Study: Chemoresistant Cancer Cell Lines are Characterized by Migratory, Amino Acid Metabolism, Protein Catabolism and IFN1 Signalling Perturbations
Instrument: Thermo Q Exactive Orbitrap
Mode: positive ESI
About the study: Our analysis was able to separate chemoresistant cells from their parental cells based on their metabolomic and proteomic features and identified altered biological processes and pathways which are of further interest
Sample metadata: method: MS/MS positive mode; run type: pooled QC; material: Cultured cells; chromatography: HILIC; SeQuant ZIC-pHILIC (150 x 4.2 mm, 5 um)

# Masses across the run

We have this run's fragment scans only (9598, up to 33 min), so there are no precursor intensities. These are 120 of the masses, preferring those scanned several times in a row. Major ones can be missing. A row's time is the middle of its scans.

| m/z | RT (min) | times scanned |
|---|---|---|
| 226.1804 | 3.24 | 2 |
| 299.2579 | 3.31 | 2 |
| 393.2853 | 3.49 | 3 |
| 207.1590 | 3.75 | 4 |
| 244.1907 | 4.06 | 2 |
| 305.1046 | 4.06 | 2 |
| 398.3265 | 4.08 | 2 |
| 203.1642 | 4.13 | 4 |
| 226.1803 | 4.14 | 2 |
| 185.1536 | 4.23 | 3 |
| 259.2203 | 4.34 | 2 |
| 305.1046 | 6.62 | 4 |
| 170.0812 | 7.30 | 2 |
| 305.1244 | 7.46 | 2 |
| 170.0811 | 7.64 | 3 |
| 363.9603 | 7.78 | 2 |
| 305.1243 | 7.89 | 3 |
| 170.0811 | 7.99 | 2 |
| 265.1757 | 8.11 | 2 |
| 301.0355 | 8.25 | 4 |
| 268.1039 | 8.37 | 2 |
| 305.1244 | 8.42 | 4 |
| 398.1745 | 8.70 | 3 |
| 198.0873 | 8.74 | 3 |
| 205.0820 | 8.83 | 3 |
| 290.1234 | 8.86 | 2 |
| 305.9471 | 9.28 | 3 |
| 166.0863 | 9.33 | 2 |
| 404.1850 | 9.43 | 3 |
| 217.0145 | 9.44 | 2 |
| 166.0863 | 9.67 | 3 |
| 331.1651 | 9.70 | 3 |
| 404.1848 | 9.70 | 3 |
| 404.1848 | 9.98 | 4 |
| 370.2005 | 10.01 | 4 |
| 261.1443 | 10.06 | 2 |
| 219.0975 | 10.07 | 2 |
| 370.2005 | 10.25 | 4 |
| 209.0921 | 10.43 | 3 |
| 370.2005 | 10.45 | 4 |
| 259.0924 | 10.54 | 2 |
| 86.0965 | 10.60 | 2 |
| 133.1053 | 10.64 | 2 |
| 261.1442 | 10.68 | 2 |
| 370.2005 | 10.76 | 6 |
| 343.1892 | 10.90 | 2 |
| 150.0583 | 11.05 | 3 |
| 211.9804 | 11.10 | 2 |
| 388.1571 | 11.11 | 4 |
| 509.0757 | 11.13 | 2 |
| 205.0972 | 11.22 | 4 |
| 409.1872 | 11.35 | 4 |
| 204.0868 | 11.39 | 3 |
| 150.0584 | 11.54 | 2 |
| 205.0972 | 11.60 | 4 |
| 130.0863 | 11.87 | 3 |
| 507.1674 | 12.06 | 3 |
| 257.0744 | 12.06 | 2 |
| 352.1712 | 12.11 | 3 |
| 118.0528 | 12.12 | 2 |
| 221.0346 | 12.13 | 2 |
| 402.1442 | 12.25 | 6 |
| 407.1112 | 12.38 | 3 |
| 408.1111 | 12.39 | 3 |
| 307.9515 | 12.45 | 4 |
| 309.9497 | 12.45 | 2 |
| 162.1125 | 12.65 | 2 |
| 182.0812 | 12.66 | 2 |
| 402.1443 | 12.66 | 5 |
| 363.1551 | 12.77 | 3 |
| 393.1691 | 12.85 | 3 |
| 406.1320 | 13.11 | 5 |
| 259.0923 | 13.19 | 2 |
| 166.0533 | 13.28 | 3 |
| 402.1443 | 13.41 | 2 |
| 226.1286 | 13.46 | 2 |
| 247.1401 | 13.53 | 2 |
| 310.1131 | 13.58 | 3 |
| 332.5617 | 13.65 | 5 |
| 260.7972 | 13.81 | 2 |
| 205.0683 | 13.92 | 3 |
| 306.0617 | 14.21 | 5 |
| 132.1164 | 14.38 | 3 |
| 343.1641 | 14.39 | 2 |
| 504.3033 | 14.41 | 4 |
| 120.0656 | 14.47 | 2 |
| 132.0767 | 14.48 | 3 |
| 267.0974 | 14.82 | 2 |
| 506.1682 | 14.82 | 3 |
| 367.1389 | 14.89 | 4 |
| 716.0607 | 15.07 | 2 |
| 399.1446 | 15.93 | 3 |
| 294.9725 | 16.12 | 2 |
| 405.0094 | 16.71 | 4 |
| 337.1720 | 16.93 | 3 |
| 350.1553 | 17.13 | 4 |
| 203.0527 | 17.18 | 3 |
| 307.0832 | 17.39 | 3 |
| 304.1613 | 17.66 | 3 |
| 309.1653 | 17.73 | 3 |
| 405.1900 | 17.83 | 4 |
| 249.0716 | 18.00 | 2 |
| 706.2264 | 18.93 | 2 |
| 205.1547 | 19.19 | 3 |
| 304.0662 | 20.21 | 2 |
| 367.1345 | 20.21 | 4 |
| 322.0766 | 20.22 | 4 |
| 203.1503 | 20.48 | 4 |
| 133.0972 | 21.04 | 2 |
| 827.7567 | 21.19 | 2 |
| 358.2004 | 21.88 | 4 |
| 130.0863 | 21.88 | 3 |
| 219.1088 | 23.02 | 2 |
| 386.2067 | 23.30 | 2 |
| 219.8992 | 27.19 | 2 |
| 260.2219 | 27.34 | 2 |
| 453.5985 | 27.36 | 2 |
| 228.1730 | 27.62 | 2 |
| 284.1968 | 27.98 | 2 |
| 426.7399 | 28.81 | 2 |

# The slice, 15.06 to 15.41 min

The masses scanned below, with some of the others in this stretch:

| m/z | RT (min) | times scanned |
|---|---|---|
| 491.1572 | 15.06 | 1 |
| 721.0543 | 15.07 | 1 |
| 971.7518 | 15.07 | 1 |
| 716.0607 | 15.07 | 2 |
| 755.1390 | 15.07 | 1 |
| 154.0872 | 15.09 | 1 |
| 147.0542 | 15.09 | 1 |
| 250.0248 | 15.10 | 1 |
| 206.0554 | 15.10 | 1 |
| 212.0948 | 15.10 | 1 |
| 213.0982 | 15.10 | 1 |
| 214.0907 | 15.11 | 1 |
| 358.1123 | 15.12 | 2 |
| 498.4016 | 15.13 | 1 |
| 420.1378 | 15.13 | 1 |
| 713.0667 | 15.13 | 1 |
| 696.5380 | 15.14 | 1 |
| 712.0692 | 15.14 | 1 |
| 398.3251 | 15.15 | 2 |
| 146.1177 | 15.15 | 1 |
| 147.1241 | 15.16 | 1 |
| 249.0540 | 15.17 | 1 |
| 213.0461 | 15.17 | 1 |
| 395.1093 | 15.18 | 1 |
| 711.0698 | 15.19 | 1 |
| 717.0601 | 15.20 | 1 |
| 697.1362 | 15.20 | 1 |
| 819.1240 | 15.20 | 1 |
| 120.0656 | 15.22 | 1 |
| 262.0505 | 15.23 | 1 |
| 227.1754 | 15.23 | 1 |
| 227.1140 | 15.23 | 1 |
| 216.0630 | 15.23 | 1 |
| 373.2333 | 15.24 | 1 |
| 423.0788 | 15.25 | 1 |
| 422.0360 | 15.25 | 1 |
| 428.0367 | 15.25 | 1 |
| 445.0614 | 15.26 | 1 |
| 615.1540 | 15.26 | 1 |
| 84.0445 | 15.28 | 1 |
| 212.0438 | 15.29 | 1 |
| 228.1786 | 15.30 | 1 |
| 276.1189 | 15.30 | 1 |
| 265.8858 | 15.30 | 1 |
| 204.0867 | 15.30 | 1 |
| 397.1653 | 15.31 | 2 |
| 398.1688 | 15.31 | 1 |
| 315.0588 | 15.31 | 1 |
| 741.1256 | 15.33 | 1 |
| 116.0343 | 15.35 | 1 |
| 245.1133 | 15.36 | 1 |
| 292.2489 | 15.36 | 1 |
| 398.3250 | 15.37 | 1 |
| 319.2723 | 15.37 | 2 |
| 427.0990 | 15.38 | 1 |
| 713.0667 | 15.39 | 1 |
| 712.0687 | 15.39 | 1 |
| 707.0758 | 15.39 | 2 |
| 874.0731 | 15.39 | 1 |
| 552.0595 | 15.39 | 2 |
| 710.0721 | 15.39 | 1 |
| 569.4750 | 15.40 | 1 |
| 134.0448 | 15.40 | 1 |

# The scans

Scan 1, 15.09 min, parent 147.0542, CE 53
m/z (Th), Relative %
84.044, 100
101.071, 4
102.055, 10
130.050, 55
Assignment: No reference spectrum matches. No confident formula. Fragments with one fitting formula: 130.050 C5H8NO3+, 102.055 C4H8NO2+, 84.044 C4H6NO+. Commonly read as 84.044 (glutamate or glutamine fragment), though other structures fit. The spectrum may be mixed.

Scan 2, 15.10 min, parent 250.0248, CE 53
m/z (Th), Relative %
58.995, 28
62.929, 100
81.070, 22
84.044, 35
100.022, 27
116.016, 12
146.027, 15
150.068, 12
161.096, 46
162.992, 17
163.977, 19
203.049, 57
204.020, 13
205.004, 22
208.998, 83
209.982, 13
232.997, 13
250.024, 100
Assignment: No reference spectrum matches. No confident formula. Losses from the precursor: NH3 to 232.997, CH3NO to 205.004, CH2O2 to 204.020. Fragments with one fitting formula: 84.044 C4H6NO+. Commonly read as 84.044 (glutamate or glutamine fragment), though other structures fit.

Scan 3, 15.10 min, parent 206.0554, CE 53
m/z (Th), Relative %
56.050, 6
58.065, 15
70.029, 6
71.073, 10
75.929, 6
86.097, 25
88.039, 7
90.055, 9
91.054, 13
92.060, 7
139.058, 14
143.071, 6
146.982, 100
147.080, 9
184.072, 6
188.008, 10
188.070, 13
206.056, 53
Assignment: Tentatively Phosphocholine, C[N+](C)(C)CCOP(=O)([O-])O (C5H14NO4P, [M+Na]+). The call may need more than this one scan. Confidence 0.50.
Possible structures for C5H14NO4P [M+Na]+ (probability): Phosphocholine, C[N+](C)(C)CCOP(=O)([O-])O 0.50; other 0.50
Fragment ions: m/z 56.050 C3H6N+; m/z 58.065 C3H8N+; m/z 70.029 C3H4NO+; m/z 86.097 C5H12N+; m/z 146.982 C2H5NaO4P+ (loss of C3H9N); m/z 206.056 precursor

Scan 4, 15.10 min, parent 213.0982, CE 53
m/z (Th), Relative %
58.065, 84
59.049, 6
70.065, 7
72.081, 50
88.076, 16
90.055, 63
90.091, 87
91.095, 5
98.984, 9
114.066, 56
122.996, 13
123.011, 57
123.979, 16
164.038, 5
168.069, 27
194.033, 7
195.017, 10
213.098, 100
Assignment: The ion is C7H18NO4S+. Confidence 0.91. Class: Organic sulfonic acids and derivatives. What was isolated is the M+1 isotope of that ion.

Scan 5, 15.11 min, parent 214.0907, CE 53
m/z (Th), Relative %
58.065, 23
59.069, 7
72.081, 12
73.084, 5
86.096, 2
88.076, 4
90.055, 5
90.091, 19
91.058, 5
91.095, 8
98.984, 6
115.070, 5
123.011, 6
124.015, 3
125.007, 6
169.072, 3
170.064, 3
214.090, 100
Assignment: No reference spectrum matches. No confident formula. Fragments with one fitting formula: 90.091 C4H12NO+, 90.055 C3H8NO2+, 88.076 C4H10NO+, 86.096 C5H12N+, 72.081 C4H10N+, 58.065 C3H8N+.

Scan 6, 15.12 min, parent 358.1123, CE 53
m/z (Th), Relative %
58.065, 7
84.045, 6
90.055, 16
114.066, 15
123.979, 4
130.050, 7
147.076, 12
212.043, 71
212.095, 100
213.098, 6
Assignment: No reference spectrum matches. Candidate ion formulas, none certain: C14H17N5NaO5+ 0.12. Fragments with one fitting formula: 147.076 C5H11N2O3+, 130.050 C5H8NO3+, 114.066 C4H8N3O+, 90.055 C3H8NO2+, 84.045 C4H6NO+, 58.065 C3H8N+. The spectrum may be mixed.

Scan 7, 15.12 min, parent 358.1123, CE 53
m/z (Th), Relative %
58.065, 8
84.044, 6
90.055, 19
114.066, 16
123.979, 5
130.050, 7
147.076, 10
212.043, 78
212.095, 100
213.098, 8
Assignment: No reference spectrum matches. Candidate ion formulas, none certain: C14H17N5NaO5+ 0.10. Fragments with one fitting formula: 147.076 C5H11N2O3+, 130.050 C5H8NO3+, 114.066 C4H8N3O+, 90.055 C3H8NO2+, 84.044 C4H6NO+, 58.065 C3H8N+. The spectrum may be mixed.

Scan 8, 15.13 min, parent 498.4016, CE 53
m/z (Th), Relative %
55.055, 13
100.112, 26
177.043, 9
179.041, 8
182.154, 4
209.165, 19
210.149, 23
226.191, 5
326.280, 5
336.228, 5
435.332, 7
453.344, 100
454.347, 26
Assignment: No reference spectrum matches. No confident formula. Losses from the precursor: C2H7N to 453.344. Fragments with one fitting formula: 100.112 C6H14N+, 55.055 C4H7+.

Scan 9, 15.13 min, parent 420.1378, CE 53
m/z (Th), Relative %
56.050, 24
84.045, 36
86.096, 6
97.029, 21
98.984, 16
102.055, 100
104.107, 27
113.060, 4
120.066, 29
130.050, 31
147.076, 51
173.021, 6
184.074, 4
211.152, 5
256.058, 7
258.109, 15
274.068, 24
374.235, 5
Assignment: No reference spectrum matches. No confident formula. Fragments with one fitting formula: 147.076 C5H11N2O3+, 130.050 C5H8NO3+, 120.066 C4H10NO3+, 104.107 C5H14NO+, 102.055 C4H8NO2+, 97.029 C5H5O2+, 86.096 C5H12N+, 84.045 C4H6NO+, 56.050 C3H6N+. Commonly read as 104.107 (choline), 84.045 (glutamate or glutamine fragment), though other structures fit.

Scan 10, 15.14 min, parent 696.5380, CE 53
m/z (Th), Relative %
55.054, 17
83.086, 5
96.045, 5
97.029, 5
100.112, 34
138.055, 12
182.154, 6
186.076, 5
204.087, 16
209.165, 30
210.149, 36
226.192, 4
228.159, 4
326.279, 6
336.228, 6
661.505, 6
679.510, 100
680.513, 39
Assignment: [M+NH4]+ of C36H66N6O6; a weak lead is O=C1CCCCC(=O)NCCCCCCNC(=O)CCCCC(=O)NCCCCCCNC(=O)CCCCC(=O)NCCCCCCN1 or something close to it. Confidence 0.51.
Possible structures for C36H66N6O6 [M+NH4]+ (probability): O=C1CCCCC(=O)NCCCCCCNC(=O)CCCCC(=O)NCCCCCCNC(=O)CCCCC(=O)NCCCCCCN1 0.35; other 0.65
Fragment ions: m/z 55.054 C4H7+; m/z 83.086 C6H11+; m/z 96.045 C5H6NO+; m/z 97.029 C5H5O2+; m/z 100.112 C6H14N+; m/z 138.055 C7H8NO2+; m/z 182.154 C11H20NO+; m/z 186.076 C8H12NO4+; m/z 204.087 C8H14NO5+; m/z 209.165 C12H21N2O+; m/z 210.149 C12H20NO2+; m/z 226.192 C12H24N3O+; m/z 228.159 C12H22NO3+; m/z 336.228 C18H30N3O3+; m/z 679.510 C36H67N6O6+ (loss of NH3)

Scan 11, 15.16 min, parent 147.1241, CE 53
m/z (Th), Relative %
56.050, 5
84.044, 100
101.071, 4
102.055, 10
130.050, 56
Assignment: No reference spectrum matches. No confident formula. The spectrum may be mixed.

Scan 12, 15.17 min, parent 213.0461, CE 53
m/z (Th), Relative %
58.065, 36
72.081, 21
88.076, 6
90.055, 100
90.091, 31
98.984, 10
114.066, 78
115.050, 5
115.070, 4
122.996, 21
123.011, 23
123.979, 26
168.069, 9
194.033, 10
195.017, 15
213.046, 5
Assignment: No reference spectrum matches. No confident formula. Fragments with one fitting formula: 114.066 C4H8N3O+, 58.065 C3H8N+. The spectrum may be mixed.

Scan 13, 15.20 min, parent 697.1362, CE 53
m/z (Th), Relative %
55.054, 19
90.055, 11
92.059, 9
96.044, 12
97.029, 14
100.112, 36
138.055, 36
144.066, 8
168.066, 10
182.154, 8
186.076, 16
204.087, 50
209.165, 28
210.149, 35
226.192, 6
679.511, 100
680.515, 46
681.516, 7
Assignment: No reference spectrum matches. No confident formula. Fragments with one fitting formula: 168.066 C8H10NO3+, 144.066 C6H10NO3+, 138.055 C7H8NO2+, 100.112 C6H14N+, 97.029 C5H5O2+, 96.044 C5H6NO+, 90.055 C3H8NO2+, 55.054 C4H7+. The spectrum may be mixed.

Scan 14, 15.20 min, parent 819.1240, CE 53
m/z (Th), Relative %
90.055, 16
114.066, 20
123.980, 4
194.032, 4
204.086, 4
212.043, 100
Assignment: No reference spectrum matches. No confident formula. Fragments with one fitting formula: 114.066 C4H8N3O+, 90.055 C3H8NO2+.

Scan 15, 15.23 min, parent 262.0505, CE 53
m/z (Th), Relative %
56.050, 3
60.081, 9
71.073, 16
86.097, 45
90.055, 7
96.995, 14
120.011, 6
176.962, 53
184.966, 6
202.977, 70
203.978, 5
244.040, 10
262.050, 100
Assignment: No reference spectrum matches. Candidate ion formulas, none certain: C6H17NO6PS+ 0.18; C11H13NNaO3S+ 0.10. Losses from the precursor: H2O to 244.040, C3H9N to 202.977. Fragments with one fitting formula: 90.055 C3H8NO2+, 60.081 C3H10N+.

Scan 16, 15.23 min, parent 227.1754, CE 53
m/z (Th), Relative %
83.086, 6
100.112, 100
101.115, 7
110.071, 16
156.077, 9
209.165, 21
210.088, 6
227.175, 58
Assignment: Ion C12H23N2O2+, likely [M+H]+ of C12H22N2O2; structure open. Confidence 0.84.
Possible structures for C12H22N2O2 [M+H]+ (probability): 1,8-diazacyclotetradecane-2,7-dione, O=C1CCCCC(=O)NCCCCCCN1 0.43; other 0.57
Fragment ions: m/z 83.086 C6H11+; m/z 100.112 C6H14N+; m/z 209.165 C12H21N2O+ (loss of H2O); m/z 227.175 precursor

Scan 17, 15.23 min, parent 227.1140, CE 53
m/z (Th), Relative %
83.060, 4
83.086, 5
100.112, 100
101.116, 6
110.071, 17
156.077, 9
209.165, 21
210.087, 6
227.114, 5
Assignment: Likely Carnosine, NCCC(=O)NC(Cc1cnc[nH]1)C(=O)O (C9H14N4O3, [M+H]+). Confidence 0.87. Class: Peptidomimetics. The spectrum may be mixed.
Possible structures for C9H14N4O3 [M+H]+ (probability): Carnosine, NCCC(=O)NC(Cc1cnc[nH]1)C(=O)O 0.87; Alanylhistidine, CC(N)C(=O)NC(Cc1cnc[nH]1)C(=O)O 0.03; other 0.10
Fragment ions: m/z 83.060 C4H7N2+ (piece *Cc1cnc[nH]1); m/z 83.086 C6H11+; m/z 100.112 C6H14N+; m/z 110.071 C5H8N3+ histidine immonium; m/z 156.077 C6H10N3O2+ (piece *NC(Cc1cnc[nH]1)C(=O)O); m/z 210.087 C9H12N3O3+ (loss of NH3); m/z 227.114 precursor

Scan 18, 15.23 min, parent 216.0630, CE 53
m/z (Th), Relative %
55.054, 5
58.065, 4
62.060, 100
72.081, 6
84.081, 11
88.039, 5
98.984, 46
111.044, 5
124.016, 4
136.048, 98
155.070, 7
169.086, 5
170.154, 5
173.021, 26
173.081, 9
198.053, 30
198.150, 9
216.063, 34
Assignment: Likely glycerol-3-phosphoethanolamine, NCCOP(=O)(O)OCC(O)CO (C5H14NO6P, [M+H]+). Confidence 0.85.
Possible structures for C5H14NO6P [M+H]+ (probability): glycerol-3-phosphoethanolamine, NCCOP(=O)(O)OCC(O)CO 0.85; other 0.15
Fragment ions: m/z 55.054 C4H7+; m/z 58.065 C3H8N+; m/z 62.060 C2H8NO+; m/z 72.081 C4H10N+; m/z 84.081 C5H10N+; m/z 88.039 C3H6NO2+; m/z 98.984 H4O4P+; m/z 124.016 C2H7NO3P+ (loss of C3H8O3); m/z 173.021 C3H10O6P+ (loss of C2H5N); m/z 198.053 C5H13NO5P+ (loss of H2O); m/z 216.063 precursor

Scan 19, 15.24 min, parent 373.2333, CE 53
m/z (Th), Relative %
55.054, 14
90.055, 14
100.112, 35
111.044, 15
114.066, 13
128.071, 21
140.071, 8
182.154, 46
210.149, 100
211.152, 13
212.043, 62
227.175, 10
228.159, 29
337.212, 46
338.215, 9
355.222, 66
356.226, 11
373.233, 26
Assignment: Likely O=C(O)CCCCC(=O)NCCCCCCNC(=O)CCCCC(=O)O (C18H32N2O6, [M+H]+). Confidence 0.75.
Possible structures for C18H32N2O6 [M+H]+ (probability): O=C(O)CCCCC(=O)NCCCCCCNC(=O)CCCCC(=O)O 0.75; other 0.25
Fragment ions: m/z 55.054 C4H7+; m/z 90.055 C3H8NO2+; m/z 100.112 C6H14N+; m/z 111.044 C6H7O2+; m/z 128.071 C6H10NO2+; m/z 140.071 C7H10NO2+; m/z 182.154 C11H20NO+; m/z 210.149 C12H20NO2+; m/z 227.175 C12H23N2O2+; m/z 228.159 C12H22NO3+ (piece *CCCCCCNC(=O)CCCCC(=O)O); m/z 337.212 C18H29N2O4+ (loss of 2 H2O); m/z 355.222 C18H31N2O5+ (loss of H2O); m/z 373.233 precursor

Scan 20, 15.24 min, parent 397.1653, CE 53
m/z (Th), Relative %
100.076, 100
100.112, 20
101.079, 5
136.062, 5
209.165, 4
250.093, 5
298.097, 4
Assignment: Likely CC(=O)NCCC[S+](C)CC1OC(n2cnc3c(N)ncnc32)C(O)C1O (C16H25N6O4S, [M]+). Confidence 0.74. Class: 5'-deoxyribonucleosides.
Possible structures for C16H25N6O4S [M]+ (probability): CC(=O)NCCC[S+](C)CC1OC(n2cnc3c(N)ncnc32)C(O)C1O 0.74; other 0.26
Fragment ions: m/z 100.076 C5H10NO+ (piece *CCCNC(C)=O); m/z 100.112 C6H14N+; m/z 136.062 C5H6N5+ protonated adenine; m/z 209.165 C12H21N2O+; m/z 250.093 C10H12N5O3+ (piece *CC1OC(n2cnc3c(N)ncnc32)C(O)C1O); m/z 298.097 C11H16N5O3S+ (loss of C5H9NO)

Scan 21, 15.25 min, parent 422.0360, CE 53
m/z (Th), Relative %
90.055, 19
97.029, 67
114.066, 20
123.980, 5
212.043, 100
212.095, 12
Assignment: Best ion formula, uncertain: C9H18N3O12P2+. Confidence 0.56.
Fragment ions: m/z 90.055 C3H8NO2+; m/z 97.029 C5H5O2+; m/z 114.066 C4H8N3O+; m/z 123.980 CH3NO4P+; m/z 212.043 C4H11N3O5P+

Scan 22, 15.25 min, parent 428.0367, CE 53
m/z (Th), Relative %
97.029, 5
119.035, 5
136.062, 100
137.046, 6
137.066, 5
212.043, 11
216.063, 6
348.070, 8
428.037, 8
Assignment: Tentatively Adenosine 5'-diphosphate, Nc1ncnc2c1ncn2C1OC(COP(=O)(O)OP(=O)(O)O)C(O)C1O (C10H15N5O10P2, [M+H]+). Confidence 0.54. Class: Purine nucleotides.
Possible structures for C10H15N5O10P2 [M+H]+ (probability): Adenosine 5'-diphosphate, Nc1ncnc2c1ncn2C1OC(COP(=O)(O)OP(=O)(O)O)C(O)C1O 0.54; Adenosine 3',5'-diphosphate, Nc1ncnc2c1ncn2C1OC(COP(=O)(O)O)C(OP(=O)(O)O)C1O 0.05; other 0.41
Fragment ions: m/z 97.029 C5H5O2+; m/z 119.035 C5H3N4+; m/z 136.062 C5H6N5+; m/z 137.046 C5H5N4O+; m/z 212.043 C4H11N3O5P+; m/z 348.070 C10H15N5O7P+ (loss of HPO3); m/z 428.037 precursor

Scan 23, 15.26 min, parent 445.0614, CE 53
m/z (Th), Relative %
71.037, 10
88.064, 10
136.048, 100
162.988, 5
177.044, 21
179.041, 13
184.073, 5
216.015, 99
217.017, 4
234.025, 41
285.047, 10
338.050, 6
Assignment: Best ion formula, uncertain: C8H20N6NaO10P2+. Confidence 0.84. Class: Carboxylic acids and derivatives.
Fragment ions: m/z 136.048 C4H7N3NaO+

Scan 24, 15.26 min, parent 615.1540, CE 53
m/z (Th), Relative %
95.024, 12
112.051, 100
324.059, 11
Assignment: Likely CMP-N-acetyl-beta-neuraminate, CC(=O)NC1C(O)CC(OP(=O)(O)OCC2OC(n3ccc(N)nc3=O)C(O)C2O)(C(=O)O)OC1C(O)C(O)CO (C20H31N4O16P, [M+H]+). Confidence 0.79. Class: Pyrimidine nucleotides.
Possible structures for C20H31N4O16P [M+H]+ (probability): CMP-N-acetyl-beta-neuraminate, CC(=O)NC1C(O)CC(OP(=O)(O)OCC2OC(n3ccc(N)nc3=O)C(O)C2O)(C(=O)O)OC1C(O)C(O)CO 0.79; other 0.21
Fragment ions: m/z 95.024 C4H3N2O+; m/z 112.051 C4H6N3O+ (piece *n1ccc(N)nc1=O); m/z 324.059 C9H15N3O8P+ (piece *OP(=O)(O)OCC1OC(n2ccc(N)nc2=O)C(O)C1O)

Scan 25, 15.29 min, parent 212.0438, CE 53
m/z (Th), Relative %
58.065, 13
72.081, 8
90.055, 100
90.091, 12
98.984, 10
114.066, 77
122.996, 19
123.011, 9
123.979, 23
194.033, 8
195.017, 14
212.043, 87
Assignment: [M+H]+, C4H10N3O5P, CN(CC(=O)O)C(=N)NP(=O)(O)O, Phosphocreatine [level 2]. Belongs to Organic acids and derivatives / Carboxylic acids and derivatives.
Fragment ions: m/z 90.055 C3H8NO2+; m/z 114.066 C4H8N3O+ (loss of H3PO4); m/z 123.979 CH3NO4P+ (loss of C3H8N2O); m/z 194.033 C4H9N3O4P+ (loss of H2O); m/z 195.017 C4H8N2O5P+ (loss of NH3); m/z 212.043 precursor

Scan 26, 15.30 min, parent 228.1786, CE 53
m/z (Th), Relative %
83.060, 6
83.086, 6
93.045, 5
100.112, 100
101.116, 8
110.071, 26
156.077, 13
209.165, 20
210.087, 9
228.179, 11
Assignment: Ion C12H23N2O2+, likely [M+H]+ of C12H22N2O2; structure open. What was isolated is the M+1 isotope of that ion. Confidence 0.80.

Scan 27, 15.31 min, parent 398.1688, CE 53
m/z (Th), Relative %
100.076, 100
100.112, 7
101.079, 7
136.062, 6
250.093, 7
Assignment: Ion C16H25N6O4S+, likely [M]+ of C16H25N6O4S; structure open. Confidence 0.84. Class: 5'-deoxyribonucleosides. What was isolated is the M+1 isotope of that ion. The spectrum may be mixed.

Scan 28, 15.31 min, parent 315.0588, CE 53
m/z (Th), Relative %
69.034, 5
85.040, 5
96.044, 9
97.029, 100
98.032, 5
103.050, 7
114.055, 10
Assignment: Tentatively Phosphoribosyl-N-formylglycineamide, O=CNCC(=O)NC1OC(COP(=O)(O)O)C(O)C1O (C8H15N2O9P, [M+H]+). Confidence 0.54.
Possible structures for C8H15N2O9P [M+H]+ (probability): Phosphoribosyl-N-formylglycineamide, O=CNCC(=O)NC1OC(COP(=O)(O)O)C(O)C1O 0.54; O=CNCC(=O)NC1OCC(O)C(O)C1OP(=O)(O)O 0.04; NC(=O)CN(C=O)C1OC(CO)C(O)C1OP(=O)(O)O 0.04; other 0.38
Fragment ions: m/z 69.034 C4H5O+; m/z 85.040 C3H5N2O+; m/z 96.044 C5H6NO+; m/z 97.029 C5H5O2+; m/z 103.050 C3H7N2O2+; m/z 114.055 C5H8NO2+

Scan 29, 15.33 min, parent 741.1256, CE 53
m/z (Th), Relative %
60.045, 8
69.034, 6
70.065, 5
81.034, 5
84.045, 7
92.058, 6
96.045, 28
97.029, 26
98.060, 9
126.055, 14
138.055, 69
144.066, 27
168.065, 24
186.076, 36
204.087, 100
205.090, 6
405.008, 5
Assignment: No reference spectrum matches. Candidate ion formulas, none certain: C29H29N2O21+ 0.40. Fragments with one fitting formula: 168.065 C8H10NO3+, 144.066 C6H10NO3+, 138.055 C7H8NO2+, 126.055 C6H8NO2+, 98.060 C5H8NO+, 97.029 C5H5O2+, 96.045 C5H6NO+, 84.045 C4H6NO+, 81.034 C5H5O+, 69.034 C4H5O+, 60.045 C2H6NO+.

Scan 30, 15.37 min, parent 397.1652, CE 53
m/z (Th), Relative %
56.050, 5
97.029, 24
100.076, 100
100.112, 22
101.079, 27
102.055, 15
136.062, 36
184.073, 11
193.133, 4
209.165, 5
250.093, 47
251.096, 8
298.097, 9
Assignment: [M]+ of C16H25N6O4S; a weak lead is CC(=O)C(N)CC[S+](C)CC1OC(n2cnc3c(N)ncnc32)C(O)C1O or something close to it. Confidence 0.51. Class: 5'-deoxyribonucleosides.
Possible structures for C16H25N6O4S [M]+ (probability): CC(=O)C(N)CC[S+](C)CC1OC(n2cnc3c(N)ncnc32)C(O)C1O 0.30; CC(=O)NCCC[S+](C)CC1OC(n2cnc3c(N)ncnc32)C(O)C1O 0.19; other 0.51
Fragment ions: m/z 56.050 C3H6N+; m/z 97.029 C5H5O2+; m/z 100.076 C5H10NO+; m/z 100.112 C6H14N+; m/z 102.055 C4H8NO2+; m/z 136.062 C5H6N5+; m/z 193.133 C11H17N2O+; m/z 209.165 C12H21N2O+; m/z 250.093 C10H12N5O3+; m/z 298.097 C11H16N5O3S+ (loss of C5H9NO)

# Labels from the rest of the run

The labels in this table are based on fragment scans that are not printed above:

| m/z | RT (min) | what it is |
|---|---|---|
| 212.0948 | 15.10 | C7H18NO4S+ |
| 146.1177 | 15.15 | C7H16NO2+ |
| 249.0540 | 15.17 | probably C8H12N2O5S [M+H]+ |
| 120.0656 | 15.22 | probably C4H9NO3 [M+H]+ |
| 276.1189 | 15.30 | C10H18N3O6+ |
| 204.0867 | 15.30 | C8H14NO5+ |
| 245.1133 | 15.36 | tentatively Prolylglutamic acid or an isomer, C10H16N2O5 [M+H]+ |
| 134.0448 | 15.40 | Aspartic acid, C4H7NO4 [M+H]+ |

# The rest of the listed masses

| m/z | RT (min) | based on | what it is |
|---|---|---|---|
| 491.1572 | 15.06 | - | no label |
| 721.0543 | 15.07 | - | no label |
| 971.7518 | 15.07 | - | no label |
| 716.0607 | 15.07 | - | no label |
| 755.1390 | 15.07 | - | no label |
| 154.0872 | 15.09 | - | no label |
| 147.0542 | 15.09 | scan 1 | no label |
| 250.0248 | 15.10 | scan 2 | no label |
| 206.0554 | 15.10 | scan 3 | tentatively Phosphocholine, C5H14NO4P [M+Na]+ |
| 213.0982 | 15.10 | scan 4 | perhaps an isotope peak of C7H18NO4S+ |
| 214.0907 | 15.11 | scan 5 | no label |
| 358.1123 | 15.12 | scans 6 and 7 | no label |
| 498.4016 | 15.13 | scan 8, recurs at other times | no label (perhaps background, or a peak's tail) |
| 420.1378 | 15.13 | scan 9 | no label |
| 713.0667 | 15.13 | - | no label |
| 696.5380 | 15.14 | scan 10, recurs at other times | tentatively O=C1CCCCC(=O)NCCCCCCNC(=O)CCCCC(=O)NCCCCCCNC(=O)CCCCC(=O)NCCCCCCN1 or an isomer, C36H66N6O6 [M+NH4]+, usually a lab contaminant (perhaps background, or a peak's tail) |
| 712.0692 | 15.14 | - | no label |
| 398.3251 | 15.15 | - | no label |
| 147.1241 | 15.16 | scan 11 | no label |
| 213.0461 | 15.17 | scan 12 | no label |
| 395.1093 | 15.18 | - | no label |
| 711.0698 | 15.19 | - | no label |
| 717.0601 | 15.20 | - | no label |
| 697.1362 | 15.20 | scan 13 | no label |
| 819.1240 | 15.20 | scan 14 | no label |
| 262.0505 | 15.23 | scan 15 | no label |
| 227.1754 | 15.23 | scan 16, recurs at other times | probably C12H22N2O2 [M+H]+ (perhaps background, or a peak's tail) |
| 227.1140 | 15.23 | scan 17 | likely Carnosine, C9H14N4O3 [M+H]+ (the spectrum may be mixed) |
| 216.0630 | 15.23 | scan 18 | likely glycerol-3-phosphoethanolamine, C5H14NO6P [M+H]+ |
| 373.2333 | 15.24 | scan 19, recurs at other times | likely O=C(O)CCCCC(=O)NCCCCCCNC(=O)CCCCC(=O)O, C18H32N2O6 [M+H]+, usually a lab contaminant (perhaps background, or a peak's tail) |
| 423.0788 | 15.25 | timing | probably [2M+H]+ of the molecule that gives 212.0438 (putatively Phosphocreatine) |
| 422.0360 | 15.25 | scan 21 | tentatively C9H18N3O12P2+ |
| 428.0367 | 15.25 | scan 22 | tentatively Adenosine 5'-diphosphate, C10H15N5O10P2 [M+H]+ |
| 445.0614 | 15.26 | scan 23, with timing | probably [2M+Na]+ of the molecule that gives 212.0438 (putatively Phosphocreatine) |
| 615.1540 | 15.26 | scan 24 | likely CMP-N-acetyl-beta-neuraminate, C20H31N4O16P [M+H]+ |
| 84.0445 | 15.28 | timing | probably [M+H-2H2O]+ of the molecule that gives 120.0656 (C4H9NO3) |
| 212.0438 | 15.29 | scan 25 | putatively Phosphocreatine, C4H10N3O5P [M+H]+ |
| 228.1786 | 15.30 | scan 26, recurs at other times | perhaps an isotope peak of C12H23N2O2+ (perhaps background, or a peak's tail) |
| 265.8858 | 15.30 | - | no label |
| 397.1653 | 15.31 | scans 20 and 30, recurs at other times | likely CC(=O)NCCC[S+](C)CC1OC(n2cnc3c(N)ncnc32)C(O)C1O, C16H25N6O4S [M]+ (perhaps background, or a peak's tail) |
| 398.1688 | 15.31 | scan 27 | perhaps an isotope peak of C16H25N6O4S+ |
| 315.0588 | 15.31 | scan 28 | tentatively Phosphoribosyl-N-formylglycineamide, C8H15N2O9P [M+H]+ |
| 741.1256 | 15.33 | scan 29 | no label |
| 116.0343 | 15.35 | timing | probably [M+H-H2O]+ of the molecule that gives 134.0448 (Aspartic acid) |
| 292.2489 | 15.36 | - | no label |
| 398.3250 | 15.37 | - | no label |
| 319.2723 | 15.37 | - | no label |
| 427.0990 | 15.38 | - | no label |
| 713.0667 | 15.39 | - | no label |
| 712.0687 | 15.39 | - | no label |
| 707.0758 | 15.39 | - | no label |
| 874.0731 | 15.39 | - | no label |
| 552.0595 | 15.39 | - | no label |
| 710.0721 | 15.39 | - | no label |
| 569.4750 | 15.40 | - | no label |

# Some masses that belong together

- At 15.22 min, 2 masses probably come from one molecule, C4H9NO3: 120.0656 [M+H]+ and 84.0445 [M+H-2H2O]+.
- At 15.29 min, 3 masses probably come from one molecule, putatively Phosphocreatine (C4H10N3O5P): 212.0438 [M+H]+, 423.0788 [2M+H]+ and 445.0614 [2M+Na]+.
- At 15.40 min, 2 masses probably come from one molecule, Aspartic acid (C4H7NO4): 134.0448 [M+H]+ and 116.0343 [M+H-H2O]+.